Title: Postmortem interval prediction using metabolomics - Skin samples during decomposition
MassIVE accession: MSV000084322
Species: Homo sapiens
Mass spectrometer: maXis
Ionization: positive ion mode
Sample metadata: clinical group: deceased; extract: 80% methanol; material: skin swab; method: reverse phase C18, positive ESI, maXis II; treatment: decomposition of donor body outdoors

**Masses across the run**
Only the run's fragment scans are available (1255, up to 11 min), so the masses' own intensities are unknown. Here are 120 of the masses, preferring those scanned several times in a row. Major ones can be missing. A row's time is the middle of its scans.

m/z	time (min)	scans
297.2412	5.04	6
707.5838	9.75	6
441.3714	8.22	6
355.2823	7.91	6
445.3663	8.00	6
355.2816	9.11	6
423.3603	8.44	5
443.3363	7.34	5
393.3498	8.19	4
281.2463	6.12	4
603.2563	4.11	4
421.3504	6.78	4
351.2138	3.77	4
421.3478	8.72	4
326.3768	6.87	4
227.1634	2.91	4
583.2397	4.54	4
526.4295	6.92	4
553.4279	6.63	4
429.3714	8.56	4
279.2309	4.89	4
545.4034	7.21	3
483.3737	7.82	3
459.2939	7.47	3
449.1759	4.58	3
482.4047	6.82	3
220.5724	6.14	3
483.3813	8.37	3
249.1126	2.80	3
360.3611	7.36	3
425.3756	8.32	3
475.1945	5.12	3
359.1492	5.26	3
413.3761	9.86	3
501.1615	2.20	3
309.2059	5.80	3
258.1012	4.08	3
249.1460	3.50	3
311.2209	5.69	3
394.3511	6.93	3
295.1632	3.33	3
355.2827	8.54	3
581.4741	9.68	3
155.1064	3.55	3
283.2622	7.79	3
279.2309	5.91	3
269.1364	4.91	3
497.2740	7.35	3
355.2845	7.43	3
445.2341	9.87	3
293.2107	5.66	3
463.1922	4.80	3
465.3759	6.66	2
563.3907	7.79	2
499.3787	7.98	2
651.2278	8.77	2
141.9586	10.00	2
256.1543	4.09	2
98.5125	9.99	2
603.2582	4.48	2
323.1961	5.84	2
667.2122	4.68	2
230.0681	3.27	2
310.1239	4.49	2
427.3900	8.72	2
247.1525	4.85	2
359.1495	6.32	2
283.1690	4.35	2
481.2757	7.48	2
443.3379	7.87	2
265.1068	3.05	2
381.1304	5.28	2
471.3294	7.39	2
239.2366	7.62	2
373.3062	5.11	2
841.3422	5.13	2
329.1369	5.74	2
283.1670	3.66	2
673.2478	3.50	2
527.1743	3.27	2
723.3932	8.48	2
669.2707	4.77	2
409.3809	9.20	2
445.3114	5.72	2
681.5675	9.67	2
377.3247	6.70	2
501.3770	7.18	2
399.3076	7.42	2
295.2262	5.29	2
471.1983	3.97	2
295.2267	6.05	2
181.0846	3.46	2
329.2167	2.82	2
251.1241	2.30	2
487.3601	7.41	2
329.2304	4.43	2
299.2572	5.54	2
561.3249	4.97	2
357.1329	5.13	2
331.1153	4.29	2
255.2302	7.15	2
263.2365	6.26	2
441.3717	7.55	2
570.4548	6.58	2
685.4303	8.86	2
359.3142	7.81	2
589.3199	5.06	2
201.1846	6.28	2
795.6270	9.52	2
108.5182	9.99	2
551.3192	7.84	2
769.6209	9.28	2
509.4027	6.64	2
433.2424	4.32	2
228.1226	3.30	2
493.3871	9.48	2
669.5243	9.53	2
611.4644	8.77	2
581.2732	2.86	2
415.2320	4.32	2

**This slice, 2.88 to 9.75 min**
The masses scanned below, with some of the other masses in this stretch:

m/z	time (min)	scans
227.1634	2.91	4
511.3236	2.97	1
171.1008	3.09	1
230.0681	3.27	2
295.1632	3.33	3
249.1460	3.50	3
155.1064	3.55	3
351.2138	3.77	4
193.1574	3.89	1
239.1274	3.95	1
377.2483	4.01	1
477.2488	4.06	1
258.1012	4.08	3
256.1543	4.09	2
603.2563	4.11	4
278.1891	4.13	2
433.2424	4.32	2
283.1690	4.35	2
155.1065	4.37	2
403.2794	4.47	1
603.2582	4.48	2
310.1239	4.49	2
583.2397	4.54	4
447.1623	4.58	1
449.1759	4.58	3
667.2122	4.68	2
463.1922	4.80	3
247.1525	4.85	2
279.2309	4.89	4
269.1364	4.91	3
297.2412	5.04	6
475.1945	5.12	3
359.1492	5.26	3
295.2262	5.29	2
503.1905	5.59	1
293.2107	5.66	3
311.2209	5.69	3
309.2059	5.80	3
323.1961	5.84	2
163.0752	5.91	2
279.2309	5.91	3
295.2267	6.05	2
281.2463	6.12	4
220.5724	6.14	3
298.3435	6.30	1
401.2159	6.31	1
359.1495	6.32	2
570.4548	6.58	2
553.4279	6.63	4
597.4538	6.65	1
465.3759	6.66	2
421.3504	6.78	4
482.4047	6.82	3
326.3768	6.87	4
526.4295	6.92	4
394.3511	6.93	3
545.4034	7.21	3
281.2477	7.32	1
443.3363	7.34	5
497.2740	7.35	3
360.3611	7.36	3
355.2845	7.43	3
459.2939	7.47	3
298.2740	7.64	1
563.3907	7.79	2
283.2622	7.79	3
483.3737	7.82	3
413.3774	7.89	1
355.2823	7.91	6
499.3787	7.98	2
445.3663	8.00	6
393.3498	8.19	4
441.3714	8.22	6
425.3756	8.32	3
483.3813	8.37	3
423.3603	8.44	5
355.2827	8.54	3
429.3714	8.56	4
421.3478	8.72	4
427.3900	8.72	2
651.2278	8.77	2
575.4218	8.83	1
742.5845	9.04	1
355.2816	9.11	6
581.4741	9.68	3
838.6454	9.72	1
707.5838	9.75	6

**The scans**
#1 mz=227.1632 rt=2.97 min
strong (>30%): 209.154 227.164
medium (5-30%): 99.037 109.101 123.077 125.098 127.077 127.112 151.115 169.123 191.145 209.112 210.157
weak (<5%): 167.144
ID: C13H23O3+; most likely C13H22O3 as [M+H]+. No structure assigned. (p = 0.94).
Chance of each structure for C13H22O3 [M+H]+: 6,6-dimethyl-2,5,10-undecanetrione, CC(=O)CCCC(C)(C)C(=O)CCC(C)=O: 24%; not listed: 76%
Peak formulas, by exact mass: 109.101 C8H13+; 125.098 C8H13O+; 127.112 C8H15O+; 167.144 C11H19O+ (C2H4O2 lost); 169.123 C10H17O2+ (C3H6O lost); 191.145 C13H19O+ (2 H2O lost); 209.154 C13H21O2+ (H2O lost); 227.164 precursor

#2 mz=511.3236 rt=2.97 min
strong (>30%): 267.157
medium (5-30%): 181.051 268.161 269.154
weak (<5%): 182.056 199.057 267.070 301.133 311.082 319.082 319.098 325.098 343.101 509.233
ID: The ion is C26H48NaO8+. (p = 0.98).
Peak formulas, by exact mass: 181.051 C9H9O4+; 269.154 C18H21O2+

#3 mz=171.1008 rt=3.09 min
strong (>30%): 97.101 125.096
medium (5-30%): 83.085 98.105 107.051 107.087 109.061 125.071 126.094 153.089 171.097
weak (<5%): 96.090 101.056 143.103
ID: The ion is C9H15O3+. (p = 0.98).
Peak formulas, by exact mass: 83.085 C6H11+ (C3H4O3 lost); 97.101 C7H13+ (C2H2O3 lost); 107.087 C8H11+ (CH2O2 + H2O lost); 125.096 C8H13O+ (CH2O2 lost); 153.089 C9H13O2+ (H2O lost)

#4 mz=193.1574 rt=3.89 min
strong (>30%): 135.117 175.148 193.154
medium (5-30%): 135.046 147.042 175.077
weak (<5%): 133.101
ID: C13H21O+; most likely C13H20O as [M+H]+. No structure assigned. (p = 0.92).
Chance of each structure for C13H20O [M+H]+: CC(=O)CCC1=C(C)C=CCC1(C)C: 14%; 1-(1-adamantyl)propan-2-one, CC(=O)CC12CC3CC(CC(C3)C1)C2: 7%; 4-(6,6-dimethyl-2-bicyclo[3.1.1]hept-2-enyl)butan-2-one, CC(=O)CCC1=CCC2CC1C2(C)C: 3%; not listed: 76%
Peak formulas, by exact mass: 135.117 C10H15+ (C3H6O lost); 175.148 C13H19+ (H2O lost)

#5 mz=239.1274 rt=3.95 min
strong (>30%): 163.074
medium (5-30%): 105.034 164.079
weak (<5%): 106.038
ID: C13H19O4+; most likely C13H18O4 as [M+H]+. No structure assigned. (p = 1.00).
Peak formulas, by exact mass: 105.034 C7H5O+; 163.074 C10H11O2+ (C3H8O2 lost)

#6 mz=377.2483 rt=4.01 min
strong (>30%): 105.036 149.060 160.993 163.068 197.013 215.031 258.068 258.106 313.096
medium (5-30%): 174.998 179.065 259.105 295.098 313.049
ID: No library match. Formula: undetermined.

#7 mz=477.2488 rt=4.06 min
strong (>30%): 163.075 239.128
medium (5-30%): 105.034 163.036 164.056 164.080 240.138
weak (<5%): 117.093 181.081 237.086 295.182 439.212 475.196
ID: The ion is C26H37O8+. (p = 0.99). Class: Benzene and substituted derivatives.
Peak formulas, by exact mass: 105.034 C7H5O+; 163.075 C10H11O2+; 239.128 C13H19O4+

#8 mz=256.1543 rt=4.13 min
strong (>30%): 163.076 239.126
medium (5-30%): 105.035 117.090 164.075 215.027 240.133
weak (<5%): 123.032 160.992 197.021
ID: C13H22NO4+; most likely C13H18O4 as [M+NH4]+. No structure assigned. (p = 0.95). Class: Benzene and substituted derivatives.
Chance of each structure for C13H18O4 [M+NH4]+: 1-(2-hydroxypropoxy)propan-2-yl benzoate, CC(O)COCC(C)OC(=O)c1ccccc1: 28%; 1-(1-hydroxypropan-2-yloxy)propan-2-yl benzoate, CC(CO)OCC(C)OC(=O)c1ccccc1: 9%; 2-(2-hydroxypropoxy)propyl benzoate, CC(O)COC(C)COC(=O)c1ccccc1: 7%; 2-(1-hydroxypropan-2-yloxy)propyl benzoate, CC(CO)OC(C)COC(=O)c1ccccc1: 3%; not listed: 53%
Peak formulas, by exact mass: 105.035 C7H5O+; 117.090 C6H13O2+; 163.076 C10H11O2+; 239.126 C13H19O4+ (NH3 lost)

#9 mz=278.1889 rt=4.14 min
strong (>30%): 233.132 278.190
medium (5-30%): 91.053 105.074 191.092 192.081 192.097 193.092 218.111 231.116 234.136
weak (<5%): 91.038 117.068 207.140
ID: The ion is C20H24N+. (p = 0.98).
Peak formulas, by exact mass: 91.053 C7H7+; 117.068 C9H9+; 192.081 C14H10N+ (C6H14 lost); 233.132 C18H17+ (C2H7N lost); 278.190 precursor

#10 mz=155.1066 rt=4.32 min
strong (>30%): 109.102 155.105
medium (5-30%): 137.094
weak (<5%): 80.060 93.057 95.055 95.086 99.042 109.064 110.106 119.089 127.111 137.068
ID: C9H15O2+; most likely C9H14O2 as [M+H]+. No structure assigned. (p = 0.96).
Chance of each structure for C9H14O2 [M+H]+: 2-nonen-4-olide, CCCCCC1C=CC(=O)O1: 43%; 2-butan-2-yl-2,3-dihydropyran-6-one, CCC(C)C1CC=CC(=O)O1: 5%; 2-butyl-3-methyl-2H-furan-5-one, CCCCC1OC(=O)C=C1C: 3%; not listed: 49%
Peak formulas, by exact mass: 95.086 C7H11+ (C2H4O2 lost); 109.102 C8H13+ (CH2O2 lost); 137.094 C9H13O+ (H2O lost); 155.105 precursor

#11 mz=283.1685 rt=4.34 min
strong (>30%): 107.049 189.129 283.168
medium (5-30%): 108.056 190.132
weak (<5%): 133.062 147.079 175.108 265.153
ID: The ion is C19H23O2+. (p = 1.00).
Chance of each structure for C19H24O3 [M+H-H2O]+: Centrolobol, Oc1ccc(CCCCC(O)CCc2ccc(O)cc2)cc1: 10%; not listed: 90%
Peak formulas, by exact mass: 107.049 C7H7O+; 147.079 C10H11O+; 189.129 C13H17O+ (C6H6O lost); 283.168 precursor

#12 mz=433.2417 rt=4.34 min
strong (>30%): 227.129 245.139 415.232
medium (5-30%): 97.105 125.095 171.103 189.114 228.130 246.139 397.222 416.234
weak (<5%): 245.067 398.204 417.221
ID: Tentative composition C21H37O9+.
Peak formulas, by exact mass: 125.095 C8H13O+; 171.103 C9H15O3+; 189.114 C9H17O4+; 227.129 C12H19O4+; 245.067 C10H13O7+; 245.139 C12H21O5+; 397.222 C21H33O7+ (2 H2O lost); 415.232 C21H35O8+ (H2O lost)

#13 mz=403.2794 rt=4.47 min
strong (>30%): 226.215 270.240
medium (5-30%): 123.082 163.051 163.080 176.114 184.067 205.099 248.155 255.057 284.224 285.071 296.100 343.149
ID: Tentative composition C20H39N2O6+. (p = 0.58).
Chance of each structure for C20H38N2O6 [M+H]+: CCCCCCCCCCCC(=O)NCCN(CCOCC(=O)O)CC(=O)O: 38%; not listed: 62%
Peak formulas, by exact mass: 123.082 C8H11O+; 163.051 C8H7N2O2+; 205.099 C11H13N2O2+; 226.215 C14H28NO+; 284.224 C16H30NO3+

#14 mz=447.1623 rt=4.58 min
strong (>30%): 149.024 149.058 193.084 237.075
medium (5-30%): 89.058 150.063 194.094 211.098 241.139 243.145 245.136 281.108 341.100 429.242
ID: C23H27O9+; most likely C23H26O9 as [M+H]+. No structure assigned. (p = 0.91).
Chance of each structure for C23H26O9 [M+H]+: O=C(OCCOCCOC(=O)c1ccccc1C(=O)OCCOCCO)c1ccccc1 (in silico): 22%; not listed: 78%
Peak formulas, by exact mass: 89.058 C4H9O2+; 149.024 C8H5O3+; 149.058 C9H9O2+; 211.098 C11H15O4+; 237.075 C12H13O5+; 245.136 C12H21O5+; 341.100 C19H17O6+

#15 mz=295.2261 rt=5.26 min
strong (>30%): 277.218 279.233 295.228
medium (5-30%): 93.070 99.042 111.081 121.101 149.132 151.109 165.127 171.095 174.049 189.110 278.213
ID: The ion is C18H31O3+. (p = 1.00). Class: Fatty Acyls.
Peak formulas, by exact mass: 93.070 C7H9+; 99.042 C5H7O2+; 111.081 C7H11O+; 121.101 C9H13+; 149.132 C11H17+; 165.127 C11H17O+; 277.218 C18H29O2+ (H2O lost); 295.228 precursor

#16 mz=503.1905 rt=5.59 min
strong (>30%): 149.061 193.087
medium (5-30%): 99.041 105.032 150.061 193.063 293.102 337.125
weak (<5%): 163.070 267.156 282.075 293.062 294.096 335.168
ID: C26H31O10+; most likely C26H30O10 as [M+H]+. No structure assigned. (p = 0.95).
Chance of each structure for C26H30O10 [M+H]+: O=C(CCC(=O)OCCOCCOC(=O)c1ccccc1)OCCOCCOC(=O)c1ccccc1 (in silico): 22%; not listed: 78%
Peak formulas, by exact mass: 105.032 C7H5O+; 149.061 C9H9O2+; 193.063 C14H9O+; 193.087 C11H13O3+; 293.102 C15H17O6+

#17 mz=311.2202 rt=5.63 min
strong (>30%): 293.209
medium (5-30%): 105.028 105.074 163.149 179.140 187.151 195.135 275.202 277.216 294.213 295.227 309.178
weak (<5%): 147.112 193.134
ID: C18H31O4+; most likely C18H30O4 as [M+H]+. No structure assigned. (p = 0.94).
Peak formulas, by exact mass: 163.149 C12H19+; 275.202 C18H27O2+ (2 H2O lost); 293.209 C18H29O3+ (H2O lost)

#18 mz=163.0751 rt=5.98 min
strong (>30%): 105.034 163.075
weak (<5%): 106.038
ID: The ion is C10H11O2+. May be an in-source fragment. (p = 1.00).
Peak formulas, by exact mass: 105.034 C7H5O+ (C3H6O lost); 163.075 precursor

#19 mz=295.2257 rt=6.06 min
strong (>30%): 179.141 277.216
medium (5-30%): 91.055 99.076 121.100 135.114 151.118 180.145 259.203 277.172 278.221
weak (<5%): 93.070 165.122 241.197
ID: C18H30O3, [M+H]+: FA 18:3;O or an isomer (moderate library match). Only the carbons, unsaturation and extra oxygens of the chain are known.
Peak formulas, by exact mass: 91.055 C7H7+; 93.070 C7H9+; 121.100 C9H13+; 179.141 C12H19O+; 259.203 C18H27O+ (2 H2O lost); 277.216 C18H29O2+ (H2O lost)

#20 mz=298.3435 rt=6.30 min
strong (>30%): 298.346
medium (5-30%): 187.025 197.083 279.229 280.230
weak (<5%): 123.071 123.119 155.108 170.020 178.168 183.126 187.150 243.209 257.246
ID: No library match. Formula: undetermined.

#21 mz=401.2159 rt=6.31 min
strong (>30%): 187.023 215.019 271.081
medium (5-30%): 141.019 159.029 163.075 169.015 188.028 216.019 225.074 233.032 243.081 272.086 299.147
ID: C20H33O8+; most likely C20H32O8 as [M+H]+. No structure assigned. (p = 0.97). Class: Carboxylic acids and derivatives.
Peak formulas, by exact mass: 141.019 C6H5O4+; 159.029 C6H7O5+; 163.075 C10H11O2+; 187.023 C7H7O6+; 215.019 C8H7O7+; 225.074 C11H13O5+; 271.081 C12H15O7+; 299.147 C15H23O6+

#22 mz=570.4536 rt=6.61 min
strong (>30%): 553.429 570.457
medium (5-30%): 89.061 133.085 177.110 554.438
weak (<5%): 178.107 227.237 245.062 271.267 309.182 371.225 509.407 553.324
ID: C29H64NO9+; most likely C29H60O9 as [M+NH4]+. No structure assigned. (p = 0.91). Class: Organooxygen compounds.
Chance of each structure for C29H60O9 [M+NH4]+: CCCCCCCCCCCCCOCCOCCOCCOCCOCCOCCOCCOCCO: 33%; CC(C)CCCCCCCCCCOCCOCCOCCOCCOCCOCCOCCOCCO: 7%; not listed: 60%
Peak formulas, by exact mass: 89.061 C4H9O2+; 133.085 C6H13O3+; 178.107 C7H16NO4+; 227.237 C15H31O+; 371.225 C16H35O9+; 509.407 C27H57O8+ (C2H7NO lost); 553.429 C29H61O9+ (NH3 lost); 570.457 precursor

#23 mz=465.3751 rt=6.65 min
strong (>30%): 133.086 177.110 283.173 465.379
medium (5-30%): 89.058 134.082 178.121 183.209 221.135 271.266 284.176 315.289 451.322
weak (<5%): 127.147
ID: C25H53O7+; most likely C25H52O7 as [M+H]+. No structure assigned. (p = 0.95).
Chance of each structure for C25H52O7 [M+H]+: CCCCCCCCCCCCCOCCOCCOCCOCCOCCOCCO: 34%; CC(C)CCCCCCCCCCOCCOCCOCCOCCOCCOCCO: 13%; not listed: 53%
Peak formulas, by exact mass: 127.147 C9H19+; 183.209 C13H27+; 271.266 C17H35O2+; 283.173 C12H27O7+; 315.289 C19H39O3+; 465.379 precursor

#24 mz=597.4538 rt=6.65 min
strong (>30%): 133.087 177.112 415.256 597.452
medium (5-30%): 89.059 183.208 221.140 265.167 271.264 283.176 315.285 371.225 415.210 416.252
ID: C31H65O10+; most likely C31H64O10 as [M+H]+. No structure assigned. (p = 0.93). Class: Organooxygen compounds.
Chance of each structure for C31H64O10 [M+H]+: CCCCCCCCCCCCCOCCOCCOCCOCCOCCOCCOCCOCCOCCO: 16%; CC(C)CCCCCCCCCCOCCOCCOCCOCCOCCOCCOCCOCCOCCO: 5%; not listed: 79%
Peak formulas, by exact mass: 89.059 C4H9O2+; 133.087 C6H13O3+; 177.112 C8H17O4+; 221.140 C10H21O5+; 265.167 C12H25O6+; 271.264 C17H35O2+; 283.176 C12H27O7+; 371.225 C16H35O9+; 415.256 C18H39O10+; 597.452 precursor

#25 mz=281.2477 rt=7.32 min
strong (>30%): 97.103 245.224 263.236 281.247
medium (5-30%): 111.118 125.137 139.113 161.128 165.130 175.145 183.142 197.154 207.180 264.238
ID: C18H33O2+; most likely C18H32O2 as [M+H]+. No structure assigned. (p = 0.93).
Peak formulas, by exact mass: 97.103 C7H13+; 111.118 C8H15+; 139.113 C9H15O+; 197.154 C12H21O2+ (C6H12 lost); 245.224 C18H29+ (2 H2O lost); 263.236 C18H31O+ (H2O lost); 281.247 precursor

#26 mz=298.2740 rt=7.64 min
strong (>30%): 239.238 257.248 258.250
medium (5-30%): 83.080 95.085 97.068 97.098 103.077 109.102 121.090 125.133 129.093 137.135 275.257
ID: The ion is C18H36NO2+. (p = 0.95).
Peak formulas, by exact mass: 95.085 C7H11+; 109.102 C8H13+; 125.133 C9H17+; 239.238 C16H31O+ (C2H5NO lost); 257.248 C16H33O2+ (C2H3N lost)

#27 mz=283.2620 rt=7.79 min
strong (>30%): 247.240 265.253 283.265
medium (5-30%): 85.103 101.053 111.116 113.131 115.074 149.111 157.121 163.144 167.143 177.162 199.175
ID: The ion is C18H35O2+. May be an in-source fragment. (p = 0.95).
Peak formulas, by exact mass: 111.116 C8H15+; 113.131 C8H17+; 115.074 C6H11O2+; 157.121 C9H17O2+; 167.143 C11H19O+; 247.240 C18H31+ (2 H2O lost); 265.253 C18H33O+ (H2O lost); 283.265 precursor

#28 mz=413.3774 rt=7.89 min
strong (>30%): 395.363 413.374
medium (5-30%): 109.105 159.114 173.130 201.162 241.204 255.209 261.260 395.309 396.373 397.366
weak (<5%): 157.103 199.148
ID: The ion is C29H49O+. (p = 0.96).
Chance of each structure for C29H48O [M+H]+: 4,4-dimethyl-8,14-cholestadien-3beta-ol, CC(C)CCCC(C)C1CC=C2C3=C(CCC21C)C1(C)CCC(O)C(C)(C)C1CC3: 7%; CC(C)CCCC(C)C1CCC2C3=CC=C4CCC(O)CCC4(C)C(CCC21C)C3: 4%; not listed: 89%
Peak formulas, by exact mass: 157.103 C12H13+; 199.148 C15H19+; 201.162 C15H21+; 255.209 C19H27+; 261.260 C19H33+; 395.363 C29H47+ (H2O lost); 413.374 precursor

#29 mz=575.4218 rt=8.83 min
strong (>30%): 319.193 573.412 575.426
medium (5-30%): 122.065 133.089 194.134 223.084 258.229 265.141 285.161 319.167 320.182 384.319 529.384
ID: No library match. Formula: undetermined. Neutral losses: C2H6O to 529.384.

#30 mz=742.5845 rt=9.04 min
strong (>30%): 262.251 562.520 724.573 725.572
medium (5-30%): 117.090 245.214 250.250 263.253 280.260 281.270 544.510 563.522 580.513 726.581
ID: C42H80NO9+; most likely C42H79NO9 as [M+H]+. No structure assigned. (p = 0.96). Class: Sphingolipids.
Peak formulas, by exact mass: 117.090 C6H13O2+; 250.250 C17H32N+; 262.251 C18H32N+; 544.510 C36H66NO2+; 562.520 C36H68NO3+; 580.513 C39H66NO2+; 724.573 C42H78NO8+ (H2O lost)

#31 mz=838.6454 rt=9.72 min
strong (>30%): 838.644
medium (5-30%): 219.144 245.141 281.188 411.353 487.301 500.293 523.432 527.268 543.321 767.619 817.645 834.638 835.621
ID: A weak lead: HexCer 40:1;O4, C46H89NO10, [M+Na]+. Another ion of the same compound would help confirm this. (p = 0.57)

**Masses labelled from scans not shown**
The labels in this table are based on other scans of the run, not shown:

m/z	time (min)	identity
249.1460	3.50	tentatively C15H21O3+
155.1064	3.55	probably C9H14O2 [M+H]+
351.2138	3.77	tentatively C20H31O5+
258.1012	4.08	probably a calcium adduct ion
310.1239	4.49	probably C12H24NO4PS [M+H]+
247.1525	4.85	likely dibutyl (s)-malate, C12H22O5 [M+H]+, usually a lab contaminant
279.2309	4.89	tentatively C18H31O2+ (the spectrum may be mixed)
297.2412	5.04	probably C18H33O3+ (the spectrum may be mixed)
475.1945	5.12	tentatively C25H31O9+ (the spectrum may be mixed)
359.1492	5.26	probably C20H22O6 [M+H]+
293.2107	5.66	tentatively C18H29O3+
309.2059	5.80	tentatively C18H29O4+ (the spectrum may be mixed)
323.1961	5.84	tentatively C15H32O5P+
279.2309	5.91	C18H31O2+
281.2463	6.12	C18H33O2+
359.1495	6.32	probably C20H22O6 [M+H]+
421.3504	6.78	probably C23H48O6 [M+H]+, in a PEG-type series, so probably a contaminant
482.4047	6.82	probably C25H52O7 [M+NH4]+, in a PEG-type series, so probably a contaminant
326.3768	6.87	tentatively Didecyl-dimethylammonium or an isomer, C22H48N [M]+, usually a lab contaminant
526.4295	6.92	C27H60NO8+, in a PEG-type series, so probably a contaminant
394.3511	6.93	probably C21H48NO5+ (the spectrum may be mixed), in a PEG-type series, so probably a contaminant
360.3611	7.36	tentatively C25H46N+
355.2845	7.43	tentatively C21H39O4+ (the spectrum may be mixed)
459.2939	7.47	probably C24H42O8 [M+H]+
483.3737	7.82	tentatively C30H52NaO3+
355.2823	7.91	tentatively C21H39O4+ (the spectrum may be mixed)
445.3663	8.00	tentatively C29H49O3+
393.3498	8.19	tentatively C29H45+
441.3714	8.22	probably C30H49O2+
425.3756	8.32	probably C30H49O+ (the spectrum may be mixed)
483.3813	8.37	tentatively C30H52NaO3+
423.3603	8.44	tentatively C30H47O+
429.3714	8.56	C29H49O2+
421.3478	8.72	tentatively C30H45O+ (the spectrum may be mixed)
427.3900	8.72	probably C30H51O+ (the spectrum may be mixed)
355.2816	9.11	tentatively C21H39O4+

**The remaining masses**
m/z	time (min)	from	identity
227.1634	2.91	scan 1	probably C13H22O3 [M+H]+
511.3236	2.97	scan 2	C26H48NaO8+
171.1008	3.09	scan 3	C9H15O3+
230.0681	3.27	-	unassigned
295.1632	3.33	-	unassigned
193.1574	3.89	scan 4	probably C13H20O [M+H]+
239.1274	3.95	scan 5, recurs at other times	probably C13H18O4 [M+H]+ (perhaps background, or a peak's tail)
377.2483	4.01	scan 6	unassigned
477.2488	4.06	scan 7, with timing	probably [2M+H]+ of the molecule that gives 256.1543 (C13H18O4)
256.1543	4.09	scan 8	probably C13H18O4 [M+NH4]+
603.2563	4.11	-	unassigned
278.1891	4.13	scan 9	C20H24N+
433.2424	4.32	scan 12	tentatively C21H37O9+
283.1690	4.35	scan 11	C19H23O2+
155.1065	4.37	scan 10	probably C9H14O2 [M+H]+
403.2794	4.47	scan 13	tentatively C20H39N2O6+
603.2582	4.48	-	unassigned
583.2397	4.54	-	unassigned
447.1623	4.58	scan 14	probably C23H26O9 [M+H]+
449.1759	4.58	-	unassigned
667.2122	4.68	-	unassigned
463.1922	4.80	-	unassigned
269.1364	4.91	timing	probably [M+Na]+ of the molecule that gives 247.1525 (likely dibutyl (s)-malate), usually a lab contaminant
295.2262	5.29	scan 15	C18H31O3+
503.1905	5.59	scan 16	probably C26H30O10 [M+H]+
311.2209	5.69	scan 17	probably C18H30O4 [M+H]+
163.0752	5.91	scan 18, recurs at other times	C10H11O2+ (perhaps background, or a peak's tail)
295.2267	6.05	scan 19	tentatively FA 18:3;O or an isomer, C18H30O3 [M+H]+
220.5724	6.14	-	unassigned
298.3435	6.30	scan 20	unassigned
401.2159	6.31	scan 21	probably C20H32O8 [M+H]+
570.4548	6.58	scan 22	probably C29H60O9 [M+NH4]+, in a PEG-type series, so probably a contaminant
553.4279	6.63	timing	probably [M+H]+ of the molecule that gives 570.4548 (C29H60O9), in a PEG-type series, so probably a contaminant
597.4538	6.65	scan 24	probably C31H64O10 [M+H]+, in a PEG-type series, so probably a contaminant
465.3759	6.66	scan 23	probably C25H52O7 [M+H]+, in a PEG-type series, so probably a contaminant
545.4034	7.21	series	likely an ethoxylated polymer, in a series 44.026 Da apart in neutral mass
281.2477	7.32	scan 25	probably C18H32O2 [M+H]+
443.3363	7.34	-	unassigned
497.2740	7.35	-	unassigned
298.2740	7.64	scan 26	C18H36NO2+
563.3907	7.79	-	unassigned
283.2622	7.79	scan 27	C18H35O2+
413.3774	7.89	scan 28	C29H49O+
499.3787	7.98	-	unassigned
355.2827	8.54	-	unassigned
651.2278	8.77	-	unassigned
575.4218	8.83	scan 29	unassigned
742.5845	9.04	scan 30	probably C42H79NO9 [M+H]+
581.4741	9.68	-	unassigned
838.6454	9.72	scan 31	tentatively HexCer 40:1;O4, C46H89NO10 [M+Na]+
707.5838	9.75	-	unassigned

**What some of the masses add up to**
- At 4.09 min, 2 masses probably come from one molecule, C13H18O4: 256.1543 [M+NH4]+ and 477.2488 [2M+H]+.
- At 4.85 min, 2 masses probably come from one molecule, likely dibutyl (s)-malate (C12H22O5), usually a lab contaminant: 247.1525 [M+H]+ and 269.1364 [M+Na]+.
- At 6.58 min, 2 masses probably come from one molecule, C29H60O9, in a PEG-type series, so probably a contaminant: 570.4548 [M+NH4]+ and 553.4279 [M+H]+.